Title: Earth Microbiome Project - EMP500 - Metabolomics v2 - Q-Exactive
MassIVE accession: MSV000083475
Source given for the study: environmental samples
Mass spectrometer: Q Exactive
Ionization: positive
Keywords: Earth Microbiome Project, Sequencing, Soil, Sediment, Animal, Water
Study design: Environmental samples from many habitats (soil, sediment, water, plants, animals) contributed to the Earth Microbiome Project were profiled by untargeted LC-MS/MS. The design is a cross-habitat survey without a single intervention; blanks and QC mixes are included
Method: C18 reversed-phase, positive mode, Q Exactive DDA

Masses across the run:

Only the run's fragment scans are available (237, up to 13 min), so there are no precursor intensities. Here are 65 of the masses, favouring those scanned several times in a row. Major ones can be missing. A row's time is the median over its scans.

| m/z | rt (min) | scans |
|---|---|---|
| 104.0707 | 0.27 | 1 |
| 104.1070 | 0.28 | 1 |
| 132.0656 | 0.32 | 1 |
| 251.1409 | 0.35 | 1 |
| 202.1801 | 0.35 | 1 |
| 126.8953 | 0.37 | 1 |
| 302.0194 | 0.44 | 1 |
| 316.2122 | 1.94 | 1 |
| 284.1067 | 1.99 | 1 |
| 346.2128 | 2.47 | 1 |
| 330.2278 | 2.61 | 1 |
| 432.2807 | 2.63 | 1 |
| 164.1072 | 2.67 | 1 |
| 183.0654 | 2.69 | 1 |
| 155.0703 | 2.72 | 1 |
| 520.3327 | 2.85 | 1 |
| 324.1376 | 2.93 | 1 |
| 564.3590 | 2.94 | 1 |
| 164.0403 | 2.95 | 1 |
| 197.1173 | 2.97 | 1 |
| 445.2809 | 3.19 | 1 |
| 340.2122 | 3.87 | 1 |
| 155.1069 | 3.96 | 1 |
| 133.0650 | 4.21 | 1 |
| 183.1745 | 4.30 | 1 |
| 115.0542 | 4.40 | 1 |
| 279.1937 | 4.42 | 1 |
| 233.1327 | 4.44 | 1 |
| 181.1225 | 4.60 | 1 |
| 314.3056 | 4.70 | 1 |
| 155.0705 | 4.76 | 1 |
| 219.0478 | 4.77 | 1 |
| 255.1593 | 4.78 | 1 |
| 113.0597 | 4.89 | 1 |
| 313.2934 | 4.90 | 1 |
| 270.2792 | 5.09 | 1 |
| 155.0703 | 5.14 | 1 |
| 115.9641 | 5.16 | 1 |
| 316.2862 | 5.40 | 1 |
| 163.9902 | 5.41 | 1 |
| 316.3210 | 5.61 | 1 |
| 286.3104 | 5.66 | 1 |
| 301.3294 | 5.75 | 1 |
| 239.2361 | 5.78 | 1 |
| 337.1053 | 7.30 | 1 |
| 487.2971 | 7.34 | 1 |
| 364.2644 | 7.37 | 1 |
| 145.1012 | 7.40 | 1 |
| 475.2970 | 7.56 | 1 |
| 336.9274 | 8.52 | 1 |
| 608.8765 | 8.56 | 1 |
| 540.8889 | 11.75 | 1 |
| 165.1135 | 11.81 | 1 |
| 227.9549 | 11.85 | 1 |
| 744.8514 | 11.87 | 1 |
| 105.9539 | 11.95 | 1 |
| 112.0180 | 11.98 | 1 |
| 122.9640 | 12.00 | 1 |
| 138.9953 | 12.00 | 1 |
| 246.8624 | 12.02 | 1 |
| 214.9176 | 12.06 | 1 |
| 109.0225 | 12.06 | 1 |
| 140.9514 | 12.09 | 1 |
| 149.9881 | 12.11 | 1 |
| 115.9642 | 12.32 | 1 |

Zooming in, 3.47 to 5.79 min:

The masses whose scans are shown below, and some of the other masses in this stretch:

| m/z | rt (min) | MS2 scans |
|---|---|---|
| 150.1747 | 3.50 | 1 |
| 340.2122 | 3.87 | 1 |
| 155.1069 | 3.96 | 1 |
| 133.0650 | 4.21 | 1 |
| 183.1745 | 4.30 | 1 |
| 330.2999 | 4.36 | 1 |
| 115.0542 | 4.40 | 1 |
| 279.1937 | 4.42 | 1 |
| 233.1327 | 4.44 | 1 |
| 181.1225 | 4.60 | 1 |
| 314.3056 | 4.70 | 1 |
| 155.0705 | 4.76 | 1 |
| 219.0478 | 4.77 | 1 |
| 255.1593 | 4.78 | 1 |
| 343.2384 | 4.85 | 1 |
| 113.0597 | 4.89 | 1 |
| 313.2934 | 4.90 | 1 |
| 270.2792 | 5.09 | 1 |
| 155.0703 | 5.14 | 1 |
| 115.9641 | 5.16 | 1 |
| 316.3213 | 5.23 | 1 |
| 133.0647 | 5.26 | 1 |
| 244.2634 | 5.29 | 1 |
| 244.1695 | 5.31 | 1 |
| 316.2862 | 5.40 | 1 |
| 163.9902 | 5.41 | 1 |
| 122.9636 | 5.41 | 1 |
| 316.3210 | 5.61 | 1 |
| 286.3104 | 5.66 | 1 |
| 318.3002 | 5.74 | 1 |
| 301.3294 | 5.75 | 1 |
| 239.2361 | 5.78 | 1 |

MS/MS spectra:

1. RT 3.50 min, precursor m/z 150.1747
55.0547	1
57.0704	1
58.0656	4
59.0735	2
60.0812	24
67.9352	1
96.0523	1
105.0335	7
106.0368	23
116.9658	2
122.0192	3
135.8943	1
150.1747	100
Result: Not annotated.

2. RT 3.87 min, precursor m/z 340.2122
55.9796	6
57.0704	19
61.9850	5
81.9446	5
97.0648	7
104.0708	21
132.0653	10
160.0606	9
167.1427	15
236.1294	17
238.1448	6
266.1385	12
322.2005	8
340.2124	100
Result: Assigned ions: 104.0708 C4H10NO2+, 57.0704 C4H9+. C18H30NO5+; most likely C18H29NO5 as [M+H]+. No structure assigned. Confidence 0.82.

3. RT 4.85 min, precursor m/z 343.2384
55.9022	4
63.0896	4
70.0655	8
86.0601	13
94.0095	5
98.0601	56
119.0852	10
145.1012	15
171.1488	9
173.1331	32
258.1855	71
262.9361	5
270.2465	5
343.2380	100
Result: Ranked ion formulas (unconfirmed): C21H31N2O2+, score 0.87. Top candidate: [M+H]+ of C21H30N2O2. Assuming C21H31N2O2+: peaks explained: 258.1855 C17H24NO+, 98.0601 C5H8NO+.

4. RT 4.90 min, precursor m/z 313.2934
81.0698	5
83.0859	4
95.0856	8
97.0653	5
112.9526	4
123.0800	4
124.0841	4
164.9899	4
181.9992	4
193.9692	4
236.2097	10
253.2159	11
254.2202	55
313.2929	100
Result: Best ion formula, uncertain: C19H38NO2+. The selected precursor is its M+1 isotope peak.

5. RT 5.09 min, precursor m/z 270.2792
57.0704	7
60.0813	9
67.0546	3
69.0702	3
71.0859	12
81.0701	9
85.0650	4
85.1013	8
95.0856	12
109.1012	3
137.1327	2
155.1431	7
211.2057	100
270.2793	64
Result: Assigned ions: 211.2057 C14H27O+, 95.0856 C7H11+, 71.0859 C5H11+. [M]+ of C17H36NO; best candidate, uncertain: trimethyl(5-oxotetradecyl)azanium, CCCCCCCCCC(=O)CCCC[N+](C)(C)C. Confidence 0.55.
Structure candidates for C17H36NO [M]+, most likely first:
- trimethyl(5-oxotetradecyl)azanium, CCCCCCCCCC(=O)CCCC[N+](C)(C)C, p=55%
- none of these, p=45%

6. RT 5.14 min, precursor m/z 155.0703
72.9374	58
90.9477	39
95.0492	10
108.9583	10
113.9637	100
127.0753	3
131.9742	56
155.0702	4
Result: Composition C8H11O3+; not identified further. Some main peaks are unassigned, so the spectrum may be mixed.

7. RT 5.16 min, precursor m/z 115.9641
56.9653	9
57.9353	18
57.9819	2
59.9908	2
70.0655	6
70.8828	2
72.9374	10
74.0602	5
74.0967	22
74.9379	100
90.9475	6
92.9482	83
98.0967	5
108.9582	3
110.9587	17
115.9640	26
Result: Reads as inorganic or metal-containing ion. Confidence 0.80.

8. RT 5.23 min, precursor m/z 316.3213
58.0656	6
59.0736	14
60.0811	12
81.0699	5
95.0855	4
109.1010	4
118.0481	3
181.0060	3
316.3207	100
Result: Assigned product ions: 60.0811 C3H10N+, 58.0656 C3H8N+. Best ion formula, uncertain: C19H42NO2+. Confidence 0.86.
Structure candidates, most likely first:
- 15,16-dihydroxyhexadecyl(trimethyl)azanium, C[N+](C)(C)CCCCCCCCCCCCCCC(O)CO as [M]+, p=5%
- [14-hydroxy-12-(2-hydroxyethyl)tetradecyl]-trimethylazanium, C[N+](C)(C)CCCCCCCCCCCC(CCO)CCO as [M]+, p=4%
- 10-hydroxynonadecan-2-one, CCCCCCCCCC(O)CCCCCCCC(C)=O as [M+NH4]+, p=4%
- none of these, p=87%

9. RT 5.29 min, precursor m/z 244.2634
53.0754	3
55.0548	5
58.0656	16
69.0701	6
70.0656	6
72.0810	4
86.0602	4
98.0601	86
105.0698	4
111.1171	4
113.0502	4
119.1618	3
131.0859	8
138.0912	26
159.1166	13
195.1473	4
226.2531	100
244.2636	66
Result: Fragments: 226.2531 C15H32N+, 70.0656 C4H8N+, 58.0656 C3H8N+. C15H34NO+; most likely C15H33NO as [M+H]+. No structure assigned.

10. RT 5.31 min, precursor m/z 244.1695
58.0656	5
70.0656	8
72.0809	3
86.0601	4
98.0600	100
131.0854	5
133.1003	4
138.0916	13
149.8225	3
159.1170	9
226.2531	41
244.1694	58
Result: Assigned ions: 159.1170 C12H15+, 138.0916 C8H12NO+, 98.0600 C5H8NO+. Best ion formula, uncertain: C16H22NO+. Confidence 0.88.

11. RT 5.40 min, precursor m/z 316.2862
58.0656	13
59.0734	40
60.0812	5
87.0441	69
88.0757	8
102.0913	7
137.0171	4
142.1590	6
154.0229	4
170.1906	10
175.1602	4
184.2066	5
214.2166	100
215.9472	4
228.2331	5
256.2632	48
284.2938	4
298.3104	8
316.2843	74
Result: Peaks explained: 256.2632 C16H34NO+, 214.2166 C13H28NO+, 87.0441 C4H7O2+. Best ion formula, uncertain: C18H38NO3+. Confidence 0.84.

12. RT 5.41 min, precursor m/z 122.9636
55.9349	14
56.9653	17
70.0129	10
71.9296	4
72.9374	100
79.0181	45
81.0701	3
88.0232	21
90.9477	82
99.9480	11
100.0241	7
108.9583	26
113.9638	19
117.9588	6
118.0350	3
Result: Reads as inorganic or metal-containing ion. Confidence 0.80.

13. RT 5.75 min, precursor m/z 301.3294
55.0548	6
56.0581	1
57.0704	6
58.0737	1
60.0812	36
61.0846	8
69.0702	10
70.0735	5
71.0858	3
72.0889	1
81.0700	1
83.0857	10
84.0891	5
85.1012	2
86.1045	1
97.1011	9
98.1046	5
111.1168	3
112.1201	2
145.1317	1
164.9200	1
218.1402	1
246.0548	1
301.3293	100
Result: Low-mass fragments fit 97.1011 C7H13+, 83.0857 C6H11+, 69.0702 C5H9+, 60.0812 C3H10N+, 57.0704 C4H9+.

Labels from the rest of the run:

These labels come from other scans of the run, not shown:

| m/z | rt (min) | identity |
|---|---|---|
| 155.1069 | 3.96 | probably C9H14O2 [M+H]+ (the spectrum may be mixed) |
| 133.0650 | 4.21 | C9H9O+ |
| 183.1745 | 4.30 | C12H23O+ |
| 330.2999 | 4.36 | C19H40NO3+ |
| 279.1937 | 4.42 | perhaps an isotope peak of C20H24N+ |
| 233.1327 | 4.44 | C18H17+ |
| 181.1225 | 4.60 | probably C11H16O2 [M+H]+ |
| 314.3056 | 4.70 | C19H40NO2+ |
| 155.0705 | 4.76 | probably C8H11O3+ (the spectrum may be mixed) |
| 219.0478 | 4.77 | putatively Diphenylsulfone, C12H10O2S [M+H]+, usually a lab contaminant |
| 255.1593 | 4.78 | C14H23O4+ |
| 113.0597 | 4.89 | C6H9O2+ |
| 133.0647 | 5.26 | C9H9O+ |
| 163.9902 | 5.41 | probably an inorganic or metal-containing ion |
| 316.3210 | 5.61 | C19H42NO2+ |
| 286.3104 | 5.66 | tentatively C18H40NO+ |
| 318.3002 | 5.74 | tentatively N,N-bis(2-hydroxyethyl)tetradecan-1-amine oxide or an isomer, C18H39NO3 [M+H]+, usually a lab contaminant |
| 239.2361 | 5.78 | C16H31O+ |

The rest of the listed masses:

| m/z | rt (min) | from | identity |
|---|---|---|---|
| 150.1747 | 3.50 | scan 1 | unlabelled |
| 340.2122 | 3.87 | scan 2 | probably C18H29NO5 [M+H]+ |
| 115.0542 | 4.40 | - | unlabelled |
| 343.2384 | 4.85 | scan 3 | unlabelled |
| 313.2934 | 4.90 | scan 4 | perhaps an isotope peak of C19H38NO2+ |
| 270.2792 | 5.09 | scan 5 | tentatively trimethyl(5-oxotetradecyl)azanium, C17H36NO [M]+, usually a lab contaminant |
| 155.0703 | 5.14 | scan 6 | probably C8H11O3+ (the spectrum may be mixed) |
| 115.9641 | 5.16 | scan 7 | probably an inorganic or metal-containing ion |
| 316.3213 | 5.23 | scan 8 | tentatively C19H42NO2+ |
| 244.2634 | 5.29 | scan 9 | probably C15H33NO [M+H]+ |
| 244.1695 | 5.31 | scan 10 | tentatively C16H22NO+ |
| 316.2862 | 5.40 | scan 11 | tentatively C18H38NO3+ |
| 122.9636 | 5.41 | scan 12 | probably an inorganic or metal-containing ion |
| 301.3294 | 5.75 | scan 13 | unlabelled |